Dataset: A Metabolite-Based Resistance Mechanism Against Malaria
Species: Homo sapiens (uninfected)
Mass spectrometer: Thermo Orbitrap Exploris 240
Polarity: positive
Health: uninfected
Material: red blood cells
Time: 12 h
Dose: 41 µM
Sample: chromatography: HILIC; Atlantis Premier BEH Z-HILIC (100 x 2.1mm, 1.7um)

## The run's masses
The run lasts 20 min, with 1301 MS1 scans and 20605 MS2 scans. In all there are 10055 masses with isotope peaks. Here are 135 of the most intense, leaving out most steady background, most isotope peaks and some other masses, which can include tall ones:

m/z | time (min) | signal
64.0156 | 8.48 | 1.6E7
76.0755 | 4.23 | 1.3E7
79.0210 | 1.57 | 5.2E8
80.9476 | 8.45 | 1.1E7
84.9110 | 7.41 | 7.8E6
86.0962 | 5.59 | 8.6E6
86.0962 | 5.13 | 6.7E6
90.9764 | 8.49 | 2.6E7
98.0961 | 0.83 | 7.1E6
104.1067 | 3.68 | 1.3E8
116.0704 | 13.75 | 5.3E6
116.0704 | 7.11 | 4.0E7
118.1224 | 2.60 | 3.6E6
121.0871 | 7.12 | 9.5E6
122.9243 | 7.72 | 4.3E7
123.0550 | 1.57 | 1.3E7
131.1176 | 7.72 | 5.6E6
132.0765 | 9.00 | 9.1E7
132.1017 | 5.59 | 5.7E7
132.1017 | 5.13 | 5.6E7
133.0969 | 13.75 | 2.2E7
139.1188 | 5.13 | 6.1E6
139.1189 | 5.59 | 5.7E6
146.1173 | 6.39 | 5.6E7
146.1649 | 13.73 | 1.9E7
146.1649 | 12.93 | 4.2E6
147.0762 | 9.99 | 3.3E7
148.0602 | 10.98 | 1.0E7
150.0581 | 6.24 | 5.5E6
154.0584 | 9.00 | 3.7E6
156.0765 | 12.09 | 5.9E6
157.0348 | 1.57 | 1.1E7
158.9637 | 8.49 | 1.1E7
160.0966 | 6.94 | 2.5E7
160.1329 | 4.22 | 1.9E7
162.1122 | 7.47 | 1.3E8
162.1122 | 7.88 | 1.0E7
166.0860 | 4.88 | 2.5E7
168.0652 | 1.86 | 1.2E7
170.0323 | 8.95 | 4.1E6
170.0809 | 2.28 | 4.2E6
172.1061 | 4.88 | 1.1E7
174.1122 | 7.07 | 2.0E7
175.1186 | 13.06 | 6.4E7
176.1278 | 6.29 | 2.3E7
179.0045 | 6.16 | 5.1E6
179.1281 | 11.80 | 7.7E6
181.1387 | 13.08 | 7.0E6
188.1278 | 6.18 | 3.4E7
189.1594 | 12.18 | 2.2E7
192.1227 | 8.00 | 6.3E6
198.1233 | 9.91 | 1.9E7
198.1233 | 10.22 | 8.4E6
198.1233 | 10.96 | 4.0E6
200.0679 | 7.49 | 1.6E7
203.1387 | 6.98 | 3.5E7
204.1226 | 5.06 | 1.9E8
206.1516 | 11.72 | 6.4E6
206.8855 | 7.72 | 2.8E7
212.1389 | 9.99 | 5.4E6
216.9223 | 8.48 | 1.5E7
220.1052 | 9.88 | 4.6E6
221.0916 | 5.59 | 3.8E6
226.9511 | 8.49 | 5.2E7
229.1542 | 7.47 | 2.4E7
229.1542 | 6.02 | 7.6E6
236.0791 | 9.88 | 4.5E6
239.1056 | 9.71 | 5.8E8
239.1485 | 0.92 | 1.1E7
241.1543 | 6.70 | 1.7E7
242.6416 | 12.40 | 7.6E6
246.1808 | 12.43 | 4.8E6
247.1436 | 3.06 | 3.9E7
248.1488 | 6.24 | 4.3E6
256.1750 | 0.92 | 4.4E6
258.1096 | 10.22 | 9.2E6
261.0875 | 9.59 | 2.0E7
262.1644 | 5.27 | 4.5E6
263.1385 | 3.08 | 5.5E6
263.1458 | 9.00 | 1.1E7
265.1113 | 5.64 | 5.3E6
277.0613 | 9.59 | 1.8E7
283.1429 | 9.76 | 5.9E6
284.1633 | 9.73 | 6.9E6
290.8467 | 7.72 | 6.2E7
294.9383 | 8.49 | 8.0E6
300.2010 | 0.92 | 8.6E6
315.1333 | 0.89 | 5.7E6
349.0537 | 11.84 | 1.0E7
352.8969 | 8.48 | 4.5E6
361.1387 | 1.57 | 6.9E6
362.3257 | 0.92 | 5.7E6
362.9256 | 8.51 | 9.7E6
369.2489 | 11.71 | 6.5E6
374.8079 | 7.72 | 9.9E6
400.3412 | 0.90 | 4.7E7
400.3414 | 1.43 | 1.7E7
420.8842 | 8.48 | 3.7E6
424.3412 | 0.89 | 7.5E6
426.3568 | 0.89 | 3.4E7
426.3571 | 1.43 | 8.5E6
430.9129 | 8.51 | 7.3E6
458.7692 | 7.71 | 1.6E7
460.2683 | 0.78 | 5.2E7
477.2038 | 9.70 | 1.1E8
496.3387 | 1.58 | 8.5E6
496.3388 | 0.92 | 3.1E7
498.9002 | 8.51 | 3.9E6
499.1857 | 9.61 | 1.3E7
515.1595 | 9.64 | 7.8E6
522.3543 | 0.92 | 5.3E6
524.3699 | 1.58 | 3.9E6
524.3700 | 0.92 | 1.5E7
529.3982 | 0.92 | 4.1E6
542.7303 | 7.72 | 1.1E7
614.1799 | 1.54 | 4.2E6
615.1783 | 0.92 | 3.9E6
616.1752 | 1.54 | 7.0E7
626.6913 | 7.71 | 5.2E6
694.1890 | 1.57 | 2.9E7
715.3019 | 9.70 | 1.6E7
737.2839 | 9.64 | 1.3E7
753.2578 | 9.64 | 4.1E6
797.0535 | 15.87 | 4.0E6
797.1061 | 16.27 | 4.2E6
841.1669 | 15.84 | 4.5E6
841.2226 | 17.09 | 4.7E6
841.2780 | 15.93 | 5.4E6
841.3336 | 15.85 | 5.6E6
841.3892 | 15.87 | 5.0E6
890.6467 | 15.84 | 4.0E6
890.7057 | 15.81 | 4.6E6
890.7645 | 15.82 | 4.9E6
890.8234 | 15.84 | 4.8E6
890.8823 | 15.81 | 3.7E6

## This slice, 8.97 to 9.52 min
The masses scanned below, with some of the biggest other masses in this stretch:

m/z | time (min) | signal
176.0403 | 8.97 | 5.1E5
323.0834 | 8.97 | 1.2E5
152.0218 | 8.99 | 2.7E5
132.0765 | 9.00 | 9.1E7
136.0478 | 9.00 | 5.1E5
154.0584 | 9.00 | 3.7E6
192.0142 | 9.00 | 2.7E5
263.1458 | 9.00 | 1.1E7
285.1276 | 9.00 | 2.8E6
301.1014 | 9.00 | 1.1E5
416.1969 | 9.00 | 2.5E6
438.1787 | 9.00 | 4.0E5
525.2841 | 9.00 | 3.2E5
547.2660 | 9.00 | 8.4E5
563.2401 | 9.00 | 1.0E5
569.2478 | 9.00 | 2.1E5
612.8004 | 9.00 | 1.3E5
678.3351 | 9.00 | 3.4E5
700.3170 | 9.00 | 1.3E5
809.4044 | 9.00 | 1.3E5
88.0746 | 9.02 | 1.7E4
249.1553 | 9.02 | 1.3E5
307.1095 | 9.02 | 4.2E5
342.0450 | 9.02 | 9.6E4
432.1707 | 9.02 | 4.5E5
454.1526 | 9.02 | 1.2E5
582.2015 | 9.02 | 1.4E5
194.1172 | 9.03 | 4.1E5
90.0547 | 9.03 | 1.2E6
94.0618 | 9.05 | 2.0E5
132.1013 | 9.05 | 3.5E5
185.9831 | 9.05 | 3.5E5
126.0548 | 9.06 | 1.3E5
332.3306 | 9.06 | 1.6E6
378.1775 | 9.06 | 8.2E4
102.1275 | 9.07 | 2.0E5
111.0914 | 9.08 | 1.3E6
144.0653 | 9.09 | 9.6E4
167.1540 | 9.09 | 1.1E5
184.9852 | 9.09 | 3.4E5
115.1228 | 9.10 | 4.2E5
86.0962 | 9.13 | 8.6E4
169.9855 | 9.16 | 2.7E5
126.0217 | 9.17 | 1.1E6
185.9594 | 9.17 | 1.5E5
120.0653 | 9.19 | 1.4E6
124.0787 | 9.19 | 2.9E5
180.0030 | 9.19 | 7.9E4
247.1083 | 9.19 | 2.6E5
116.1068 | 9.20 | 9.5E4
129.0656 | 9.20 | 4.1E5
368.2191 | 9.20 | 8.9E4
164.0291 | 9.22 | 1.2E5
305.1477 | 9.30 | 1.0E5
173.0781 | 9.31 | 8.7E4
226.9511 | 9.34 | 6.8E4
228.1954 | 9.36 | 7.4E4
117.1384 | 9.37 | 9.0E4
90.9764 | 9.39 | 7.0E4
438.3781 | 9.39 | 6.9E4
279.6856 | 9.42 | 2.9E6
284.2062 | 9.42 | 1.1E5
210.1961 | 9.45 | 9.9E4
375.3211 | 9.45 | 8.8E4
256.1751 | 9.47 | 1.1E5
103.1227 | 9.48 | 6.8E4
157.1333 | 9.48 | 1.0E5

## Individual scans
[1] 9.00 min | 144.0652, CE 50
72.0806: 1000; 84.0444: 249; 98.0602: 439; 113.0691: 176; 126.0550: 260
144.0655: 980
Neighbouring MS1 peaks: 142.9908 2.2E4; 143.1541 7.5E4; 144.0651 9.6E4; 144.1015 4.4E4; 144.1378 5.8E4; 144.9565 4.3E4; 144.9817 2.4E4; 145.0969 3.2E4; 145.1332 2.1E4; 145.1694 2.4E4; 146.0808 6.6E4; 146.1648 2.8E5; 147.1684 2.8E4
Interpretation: Ion C6H10NO3+, likely [M+H]+ of C6H9NO3; structure open.
Structure candidates for C6H9NO3 [M+H]+, most likely first:
- 5,6-dimethylmorpholine-2,3-dione, CC1NC(=O)C(=O)OC1C, p=15%
- 4-propan-2-yl-1,3-oxazolidine-2,5-dione, CC(C)C1NC(=O)OC1=O, p=4%
- other, p=81%

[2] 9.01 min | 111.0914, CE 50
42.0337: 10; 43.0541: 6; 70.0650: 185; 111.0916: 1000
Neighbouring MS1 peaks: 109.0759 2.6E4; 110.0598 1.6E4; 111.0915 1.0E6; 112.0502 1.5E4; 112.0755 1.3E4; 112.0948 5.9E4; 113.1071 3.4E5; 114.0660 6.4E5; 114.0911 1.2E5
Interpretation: Ion formula C6H11N2+; adduct and structure open.

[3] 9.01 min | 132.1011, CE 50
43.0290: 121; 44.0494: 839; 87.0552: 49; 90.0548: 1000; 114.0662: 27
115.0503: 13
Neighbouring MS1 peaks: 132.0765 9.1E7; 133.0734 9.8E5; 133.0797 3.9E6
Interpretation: Ion C6H14NO2+, likely [M+H]+ of C6H13NO2; structure open. Likely class: Carboxylic acids and derivatives.
Structure candidates for C6H13NO2 [M+H]+, most likely first:
- 2-(propan-2-ylamino)propanoic acid, CC(C)NC(C)C(=O)O, p=17%
- Leucine, CC(C)CC(N)C(=O)O, p=4%
- other, p=79%

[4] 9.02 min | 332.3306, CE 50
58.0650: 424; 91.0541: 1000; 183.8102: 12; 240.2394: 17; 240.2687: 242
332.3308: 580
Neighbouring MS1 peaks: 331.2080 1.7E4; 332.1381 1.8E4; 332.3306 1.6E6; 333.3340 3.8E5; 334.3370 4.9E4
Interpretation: Ion formula C23H42N+; adduct and structure open.

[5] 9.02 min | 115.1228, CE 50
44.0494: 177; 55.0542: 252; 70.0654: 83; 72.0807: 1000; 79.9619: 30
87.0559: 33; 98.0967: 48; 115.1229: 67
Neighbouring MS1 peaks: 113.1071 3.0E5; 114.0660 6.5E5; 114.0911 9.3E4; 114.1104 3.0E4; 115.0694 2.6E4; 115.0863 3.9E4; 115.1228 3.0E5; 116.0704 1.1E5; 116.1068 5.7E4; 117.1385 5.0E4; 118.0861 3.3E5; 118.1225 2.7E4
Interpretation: Ion C6H15N2+, likely [M+H]+ of C6H14N2; structure open.
Structure candidates for C6H14N2 [M+H]+, most likely first:
- 2,4,5-trimethylimidazolidine, CC1NC(C)C(C)N1, p=5%
- 2-methyl-1,3-diazepane, CC1NCCCCN1, p=4%
- N'-ethenylbutane-1,4-diamine, C=CNCCCCN, p=4%
- 2-(aziridin-1-yl)-2-methylpropan-1-amine, CC(C)(CN)N1CC1, p=3%
- other, p=84%

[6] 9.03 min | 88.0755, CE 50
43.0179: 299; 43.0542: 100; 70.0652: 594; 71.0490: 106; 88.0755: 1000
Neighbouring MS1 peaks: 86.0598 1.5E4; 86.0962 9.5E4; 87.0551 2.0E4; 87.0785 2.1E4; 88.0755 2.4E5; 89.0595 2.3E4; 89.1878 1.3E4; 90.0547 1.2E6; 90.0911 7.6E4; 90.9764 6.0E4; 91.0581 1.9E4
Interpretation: Ion C4H10NO+, likely [M+H]+ of C4H9NO; structure open.
Structure candidates for C4H9NO [M+H]+, most likely first:
- 3-aminobutan-2-one, CC(=O)C(C)N, p=19%
- other, p=81%

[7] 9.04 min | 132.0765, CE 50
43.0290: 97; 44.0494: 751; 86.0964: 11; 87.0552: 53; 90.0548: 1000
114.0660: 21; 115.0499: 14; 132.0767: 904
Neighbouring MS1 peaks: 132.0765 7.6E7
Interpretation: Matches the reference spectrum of Creatine. Formula C4H9N3O2, ion [M+H]+, structure CN(CC(=O)O)C(=N)N.

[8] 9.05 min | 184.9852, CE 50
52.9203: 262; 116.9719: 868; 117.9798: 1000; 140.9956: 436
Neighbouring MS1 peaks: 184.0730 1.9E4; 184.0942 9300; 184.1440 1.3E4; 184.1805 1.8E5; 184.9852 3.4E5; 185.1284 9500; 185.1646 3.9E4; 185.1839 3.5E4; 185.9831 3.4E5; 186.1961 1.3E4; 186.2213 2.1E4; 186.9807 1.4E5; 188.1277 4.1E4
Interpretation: Likely inorganic or metal-containing ion.

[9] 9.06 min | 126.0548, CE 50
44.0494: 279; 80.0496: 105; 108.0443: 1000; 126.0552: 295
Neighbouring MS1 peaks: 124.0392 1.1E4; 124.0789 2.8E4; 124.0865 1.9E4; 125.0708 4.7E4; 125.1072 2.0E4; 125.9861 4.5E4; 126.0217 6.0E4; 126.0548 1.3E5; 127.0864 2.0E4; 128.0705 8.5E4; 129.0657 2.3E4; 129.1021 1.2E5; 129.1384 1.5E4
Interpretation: Ion C6H8NO2+, likely [M+H]+ of C6H7NO2; structure open.

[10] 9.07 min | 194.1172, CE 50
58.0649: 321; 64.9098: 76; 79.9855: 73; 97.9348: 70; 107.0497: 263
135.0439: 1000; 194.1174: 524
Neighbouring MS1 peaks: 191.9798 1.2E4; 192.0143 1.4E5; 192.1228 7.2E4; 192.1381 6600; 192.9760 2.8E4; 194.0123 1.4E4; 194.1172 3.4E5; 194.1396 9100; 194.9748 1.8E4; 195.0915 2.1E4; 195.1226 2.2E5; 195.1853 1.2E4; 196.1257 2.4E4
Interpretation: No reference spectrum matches. No confident formula. Precursor loses C3H9N to 135.0439. By mass alone: 58.0649 C3H8N+.

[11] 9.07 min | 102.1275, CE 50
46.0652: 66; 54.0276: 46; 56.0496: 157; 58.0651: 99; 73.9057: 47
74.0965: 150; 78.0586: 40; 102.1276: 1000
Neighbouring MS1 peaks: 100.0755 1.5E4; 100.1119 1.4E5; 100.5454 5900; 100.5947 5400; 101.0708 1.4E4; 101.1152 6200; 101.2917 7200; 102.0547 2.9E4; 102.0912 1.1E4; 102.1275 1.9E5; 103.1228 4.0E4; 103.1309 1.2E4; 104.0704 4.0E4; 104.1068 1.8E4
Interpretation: Ion C6H16N+, likely [M+H]+ of C6H15N; structure open.
Structure candidates for C6H15N [M+H]+, most likely first:
- Triethylamine, CCN(CC)CC, p=47%
- Dipropylamine, CCCNCCC, p=4%
- hexylamine, CCCCCCN, p=4%
- other, p=45%

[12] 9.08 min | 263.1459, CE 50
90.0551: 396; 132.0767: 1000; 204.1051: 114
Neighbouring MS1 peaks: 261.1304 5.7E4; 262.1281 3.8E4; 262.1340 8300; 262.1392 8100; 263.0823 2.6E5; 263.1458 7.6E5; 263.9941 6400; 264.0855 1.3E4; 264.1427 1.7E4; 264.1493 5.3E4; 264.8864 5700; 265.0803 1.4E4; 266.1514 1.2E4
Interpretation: Elutes with scan 7, and together they fit one molecule, C4H9N3O2, as [M+H]+ there and [2M+H]+ here. [2M+H]+ of C4H9N3O2, probably Creatine, CN(CC(=O)O)C(=N)N. This ion alone may not settle the call.

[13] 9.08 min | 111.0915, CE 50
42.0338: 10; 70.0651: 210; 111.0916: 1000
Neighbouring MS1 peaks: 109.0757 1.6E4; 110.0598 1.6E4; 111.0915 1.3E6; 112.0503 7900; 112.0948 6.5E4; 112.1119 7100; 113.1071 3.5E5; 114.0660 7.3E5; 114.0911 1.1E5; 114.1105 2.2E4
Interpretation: Ion formula C6H11N2+; adduct and structure open. This scan alone may not settle the call.

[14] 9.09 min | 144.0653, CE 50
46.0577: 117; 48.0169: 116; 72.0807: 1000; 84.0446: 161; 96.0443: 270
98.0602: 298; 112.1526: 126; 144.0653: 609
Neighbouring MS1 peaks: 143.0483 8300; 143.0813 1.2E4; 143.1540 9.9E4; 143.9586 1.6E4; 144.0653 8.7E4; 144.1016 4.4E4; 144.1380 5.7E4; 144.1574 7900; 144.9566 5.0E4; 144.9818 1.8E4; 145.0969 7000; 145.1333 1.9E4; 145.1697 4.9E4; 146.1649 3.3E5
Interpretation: Ion C6H10NO3+, likely [M+H]+ of C6H9NO3; structure open. The spectrum may be mixed.
Structure candidates for C6H9NO3 [M+H]+, most likely first:
- Trimethadione, CN1C(=O)OC(C)(C)C1=O, p=22%
- other, p=78%

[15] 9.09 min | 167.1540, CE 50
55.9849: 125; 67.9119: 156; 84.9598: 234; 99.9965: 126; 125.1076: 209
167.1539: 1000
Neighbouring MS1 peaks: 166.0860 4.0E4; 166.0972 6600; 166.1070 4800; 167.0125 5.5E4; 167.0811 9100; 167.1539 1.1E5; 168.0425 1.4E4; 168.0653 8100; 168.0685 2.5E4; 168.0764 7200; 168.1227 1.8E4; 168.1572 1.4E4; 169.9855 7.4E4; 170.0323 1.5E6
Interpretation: Ion formula C10H19N2+; adduct and structure open. This scan alone may not settle the call.

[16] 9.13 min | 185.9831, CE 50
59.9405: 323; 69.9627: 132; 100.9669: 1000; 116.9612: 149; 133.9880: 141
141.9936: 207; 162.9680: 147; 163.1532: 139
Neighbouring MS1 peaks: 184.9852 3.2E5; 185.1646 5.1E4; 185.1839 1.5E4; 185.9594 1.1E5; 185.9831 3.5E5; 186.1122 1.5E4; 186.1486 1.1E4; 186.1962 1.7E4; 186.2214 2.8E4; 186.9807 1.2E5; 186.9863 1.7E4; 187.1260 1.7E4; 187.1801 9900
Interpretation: Likely inorganic or metal-containing ion.

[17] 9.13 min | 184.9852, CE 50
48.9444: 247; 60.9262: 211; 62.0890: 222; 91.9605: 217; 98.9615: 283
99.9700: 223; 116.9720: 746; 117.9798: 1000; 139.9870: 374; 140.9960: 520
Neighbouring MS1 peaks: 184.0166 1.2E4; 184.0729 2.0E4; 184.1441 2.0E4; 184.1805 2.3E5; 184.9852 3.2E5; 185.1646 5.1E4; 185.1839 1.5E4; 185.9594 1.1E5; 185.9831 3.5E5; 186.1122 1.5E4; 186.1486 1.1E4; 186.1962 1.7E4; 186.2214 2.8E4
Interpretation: Likely inorganic or metal-containing ion.

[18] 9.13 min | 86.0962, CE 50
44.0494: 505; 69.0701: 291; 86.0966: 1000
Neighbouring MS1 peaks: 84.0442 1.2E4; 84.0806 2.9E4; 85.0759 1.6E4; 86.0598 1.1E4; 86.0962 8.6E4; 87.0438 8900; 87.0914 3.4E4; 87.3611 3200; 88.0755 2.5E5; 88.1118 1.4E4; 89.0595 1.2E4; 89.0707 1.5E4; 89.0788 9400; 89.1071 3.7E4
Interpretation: Ion C5H12N+, likely [M+H]+ of C5H11N; structure open.
Structure candidates, most likely first:
- Piperidine, C1CCNCC1 as [M+H]+, p=15%
- 4-aminopentan-2-ol, CC(N)CC(C)O as [M+H-H2O]+, p=5%
- 3-methylbutan-1-imine, CC(C)CC=N as [M+H]+, p=3%
- other, p=77%

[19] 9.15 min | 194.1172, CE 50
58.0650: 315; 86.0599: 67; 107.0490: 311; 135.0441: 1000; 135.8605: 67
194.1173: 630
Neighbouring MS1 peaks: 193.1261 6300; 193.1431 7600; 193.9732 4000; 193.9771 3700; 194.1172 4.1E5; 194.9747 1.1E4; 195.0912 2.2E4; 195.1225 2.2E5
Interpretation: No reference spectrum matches. No confident formula. Precursor loses C3H9N to 135.0441. By mass alone: 107.0490 C7H7O+, 86.0599 C4H8NO+, 58.0650 C3H8N+.

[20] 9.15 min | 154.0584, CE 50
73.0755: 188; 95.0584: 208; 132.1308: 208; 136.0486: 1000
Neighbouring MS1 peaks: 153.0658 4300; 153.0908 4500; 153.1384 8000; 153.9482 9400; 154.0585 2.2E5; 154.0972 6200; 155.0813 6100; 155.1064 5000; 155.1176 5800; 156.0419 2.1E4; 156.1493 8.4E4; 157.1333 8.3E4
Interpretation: Comes out with scan 7, and together they fit one molecule, C4H9N3O2, as [M+H]+ there and [M+Na]+ here. So this ion is probably C4H9N3NaO2+.
Structure candidates for C4H9N3O2 [M+Na]+, most likely first:
- Creatine, CN(CC(=O)O)C(=N)N, p=48%
- other, p=52%

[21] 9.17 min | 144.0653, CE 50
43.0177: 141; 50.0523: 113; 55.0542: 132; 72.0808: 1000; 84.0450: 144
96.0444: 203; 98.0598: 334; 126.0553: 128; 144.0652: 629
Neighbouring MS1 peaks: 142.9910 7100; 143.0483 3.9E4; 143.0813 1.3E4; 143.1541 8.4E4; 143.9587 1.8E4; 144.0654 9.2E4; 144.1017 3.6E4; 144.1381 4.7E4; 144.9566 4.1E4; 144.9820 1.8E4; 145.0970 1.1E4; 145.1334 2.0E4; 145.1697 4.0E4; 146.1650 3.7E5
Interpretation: Ion C6H10NO3+, likely [M+H]+ of C6H9NO3; structure open. The spectrum may be mixed.
Structure candidates for C6H9NO3 [M+H]+, most likely first:
- Trimethadione, CN1C(=O)OC(C)(C)C1=O, p=22%
- other, p=78%

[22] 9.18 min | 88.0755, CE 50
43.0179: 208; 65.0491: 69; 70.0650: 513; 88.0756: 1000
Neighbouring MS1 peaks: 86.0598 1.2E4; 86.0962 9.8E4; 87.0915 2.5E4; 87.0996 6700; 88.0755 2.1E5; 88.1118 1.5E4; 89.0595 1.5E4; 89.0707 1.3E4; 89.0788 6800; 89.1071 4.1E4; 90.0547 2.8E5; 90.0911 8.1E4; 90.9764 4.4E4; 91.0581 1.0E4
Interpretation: Ion C4H10NO+, likely [M+H]+ of C4H9NO; structure open.

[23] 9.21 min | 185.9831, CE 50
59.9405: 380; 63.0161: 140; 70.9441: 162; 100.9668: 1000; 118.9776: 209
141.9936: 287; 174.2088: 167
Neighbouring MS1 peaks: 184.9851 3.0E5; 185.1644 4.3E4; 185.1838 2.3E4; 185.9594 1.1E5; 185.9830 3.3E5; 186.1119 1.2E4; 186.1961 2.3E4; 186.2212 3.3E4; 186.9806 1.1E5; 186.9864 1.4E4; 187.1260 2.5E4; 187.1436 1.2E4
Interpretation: Likely inorganic or metal-containing ion.

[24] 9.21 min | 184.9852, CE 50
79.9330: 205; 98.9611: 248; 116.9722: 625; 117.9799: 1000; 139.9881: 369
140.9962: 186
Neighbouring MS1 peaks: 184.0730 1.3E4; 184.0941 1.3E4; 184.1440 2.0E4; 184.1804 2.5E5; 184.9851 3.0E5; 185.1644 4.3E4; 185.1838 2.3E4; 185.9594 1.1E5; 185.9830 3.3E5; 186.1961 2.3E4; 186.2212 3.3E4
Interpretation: Likely inorganic or metal-containing ion.

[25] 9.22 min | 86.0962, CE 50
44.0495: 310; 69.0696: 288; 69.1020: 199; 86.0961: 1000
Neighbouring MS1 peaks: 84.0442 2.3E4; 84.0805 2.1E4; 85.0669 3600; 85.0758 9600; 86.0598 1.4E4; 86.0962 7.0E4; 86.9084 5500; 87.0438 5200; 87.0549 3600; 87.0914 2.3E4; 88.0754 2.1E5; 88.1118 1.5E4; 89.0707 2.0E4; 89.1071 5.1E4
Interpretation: Ion C5H12N+, likely [M+H]+ of C5H11N; structure open.
Structure candidates for C5H11N [M+H]+, most likely first:
- Piperidine, C1CCNCC1, p=21%
- other, p=79%

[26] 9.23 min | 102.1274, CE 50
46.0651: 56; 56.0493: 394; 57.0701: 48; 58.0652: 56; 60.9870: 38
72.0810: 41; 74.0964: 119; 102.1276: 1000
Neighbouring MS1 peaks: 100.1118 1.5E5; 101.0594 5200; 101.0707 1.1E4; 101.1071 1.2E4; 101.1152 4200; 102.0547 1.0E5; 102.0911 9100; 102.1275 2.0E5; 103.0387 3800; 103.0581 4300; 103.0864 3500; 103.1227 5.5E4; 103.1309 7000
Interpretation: Ion C6H16N+, likely [M+H]+ of C6H15N; structure open.

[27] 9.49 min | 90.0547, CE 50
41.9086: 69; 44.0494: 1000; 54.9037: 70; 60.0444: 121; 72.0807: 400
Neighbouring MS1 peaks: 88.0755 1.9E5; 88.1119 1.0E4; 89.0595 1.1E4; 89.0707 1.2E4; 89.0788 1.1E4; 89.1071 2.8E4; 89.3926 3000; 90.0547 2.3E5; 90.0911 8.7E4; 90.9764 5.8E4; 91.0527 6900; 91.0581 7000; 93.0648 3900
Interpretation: This mass peaks at the same time as that of scan 7, whose fragments include this mass, so it may be a piece formed before the scan. From this scan alone: Ion C3H8NO2+, likely [M+H]+ of C3H7NO2; structure open.
Structure candidates for C3H7NO2 [M+H]+, most likely first:
- Sarcosine, CNCC(=O)O, p=17%
- other, p=83%

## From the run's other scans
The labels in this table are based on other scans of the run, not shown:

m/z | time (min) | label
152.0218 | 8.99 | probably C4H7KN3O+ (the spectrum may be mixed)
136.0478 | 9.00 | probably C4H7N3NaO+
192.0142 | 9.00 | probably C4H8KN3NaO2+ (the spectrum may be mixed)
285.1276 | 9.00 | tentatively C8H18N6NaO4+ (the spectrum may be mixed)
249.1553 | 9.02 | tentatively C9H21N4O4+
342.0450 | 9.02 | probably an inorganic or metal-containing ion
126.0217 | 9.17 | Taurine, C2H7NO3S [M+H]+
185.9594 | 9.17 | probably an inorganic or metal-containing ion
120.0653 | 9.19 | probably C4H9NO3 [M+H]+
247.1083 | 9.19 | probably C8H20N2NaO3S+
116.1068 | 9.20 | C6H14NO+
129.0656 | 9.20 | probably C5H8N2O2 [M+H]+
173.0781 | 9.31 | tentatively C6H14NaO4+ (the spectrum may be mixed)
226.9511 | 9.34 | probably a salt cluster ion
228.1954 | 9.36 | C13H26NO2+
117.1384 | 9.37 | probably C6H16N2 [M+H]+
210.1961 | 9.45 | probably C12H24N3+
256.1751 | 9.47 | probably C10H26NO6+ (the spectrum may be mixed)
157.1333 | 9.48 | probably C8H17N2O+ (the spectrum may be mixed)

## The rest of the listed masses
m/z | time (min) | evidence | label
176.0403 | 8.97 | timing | probably [M+2Na-H]+ of the molecule that gives 132.0765 (putatively Creatine)
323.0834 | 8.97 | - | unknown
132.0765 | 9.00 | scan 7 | putatively Creatine, C4H9N3O2 [M+H]+
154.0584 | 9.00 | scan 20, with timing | probably [M+Na]+ of the molecule that gives 132.0765 (putatively Creatine)
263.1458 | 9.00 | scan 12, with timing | probably [2M+H]+ of the molecule that gives 132.0765 (putatively Creatine)
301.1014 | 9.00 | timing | probably [M+K]+ of the molecule that gives 285.1276 (tentatively C8H18N6O4)
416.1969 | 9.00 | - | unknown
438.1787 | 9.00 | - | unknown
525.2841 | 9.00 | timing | probably [2M+H]+ of the molecule that gives 285.1276 (tentatively C8H18N6O4)
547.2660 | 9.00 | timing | probably [2M+Na]+ of the molecule that gives 285.1276 (tentatively C8H18N6O4)
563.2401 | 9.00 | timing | probably [2M+K]+ of the molecule that gives 285.1276 (tentatively C8H18N6O4)
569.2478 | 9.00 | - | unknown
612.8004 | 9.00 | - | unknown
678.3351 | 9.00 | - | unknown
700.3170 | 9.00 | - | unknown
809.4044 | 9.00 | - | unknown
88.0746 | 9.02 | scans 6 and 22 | probably C4H9NO [M+H]+
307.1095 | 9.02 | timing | probably [M+2Na-H]+ of the molecule that gives 285.1276 (tentatively C8H18N6O4)
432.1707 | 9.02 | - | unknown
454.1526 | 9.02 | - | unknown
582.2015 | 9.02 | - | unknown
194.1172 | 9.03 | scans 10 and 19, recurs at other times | unknown (perhaps background, or a peak's tail)
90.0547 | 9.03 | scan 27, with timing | C3H8NO2+, probably an in-source fragment of the molecule that gives 132.0765 (putatively Creatine)
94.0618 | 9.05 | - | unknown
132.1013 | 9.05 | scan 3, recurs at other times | probably C6H13NO2 [M+H]+ (perhaps background, or a peak's tail)
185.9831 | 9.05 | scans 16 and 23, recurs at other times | probably an inorganic or metal-containing ion (perhaps background, or a peak's tail)
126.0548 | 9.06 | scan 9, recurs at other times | probably C6H7NO2 [M+H]+ (perhaps background, or a peak's tail)
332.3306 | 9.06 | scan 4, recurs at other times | C23H42N+ (perhaps background, or a peak's tail)
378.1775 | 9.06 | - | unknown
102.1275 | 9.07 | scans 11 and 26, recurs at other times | probably C6H15N [M+H]+ (perhaps background, or a peak's tail)
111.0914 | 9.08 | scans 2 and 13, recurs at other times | C6H11N2+ (perhaps background, or a peak's tail)
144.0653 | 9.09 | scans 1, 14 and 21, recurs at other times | probably C6H9NO3 [M+H]+ (perhaps background, or a peak's tail)
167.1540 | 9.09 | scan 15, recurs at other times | probably C10H19N2+ (perhaps background, or a peak's tail)
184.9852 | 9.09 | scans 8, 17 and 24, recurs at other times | probably an inorganic or metal-containing ion (perhaps background, or a peak's tail)
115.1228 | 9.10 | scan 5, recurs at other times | probably C6H14N2 [M+H]+ (perhaps background, or a peak's tail)
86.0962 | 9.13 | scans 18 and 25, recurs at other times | probably C5H11N [M+H]+ (perhaps background, or a peak's tail)
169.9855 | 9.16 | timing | probably [M+2Na-H]+ of the molecule that gives 126.0217 (Taurine)
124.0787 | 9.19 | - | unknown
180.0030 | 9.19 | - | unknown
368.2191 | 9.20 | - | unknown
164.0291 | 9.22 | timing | probably [M+2Na-H]+ of the molecule that gives 120.0653 (C4H9NO3)
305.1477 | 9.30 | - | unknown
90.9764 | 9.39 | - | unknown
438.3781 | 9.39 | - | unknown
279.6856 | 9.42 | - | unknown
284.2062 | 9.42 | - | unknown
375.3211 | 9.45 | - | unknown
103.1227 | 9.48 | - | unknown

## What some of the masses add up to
- At 9.00 min, 5 masses probably come from one molecule, putatively Creatine (C4H9N3O2): 132.0765 [M+H]+, 154.0584 [M+Na]+, 176.0403 [M+2Na-H]+, 263.1458 [2M+H]+ and 90.0547 fragment.
- At 9.00 min, 6 masses probably come from one molecule, C8H18N6O4: 285.1276 [M+Na]+, 301.1014 [M+K]+, 307.1095 [M+2Na-H]+, 525.2841 [2M+H]+, 547.2660 [2M+Na]+ and 563.2401 [2M+K]+.
- At 9.17 min, 2 masses probably come from one molecule, Taurine (C2H7NO3S): 126.0217 [M+H]+ and 169.9855 [M+2Na-H]+.
- At 9.19 min, 2 masses probably come from one molecule, C4H9NO3: 120.0653 [M+H]+ and 164.0291 [M+2Na-H]+.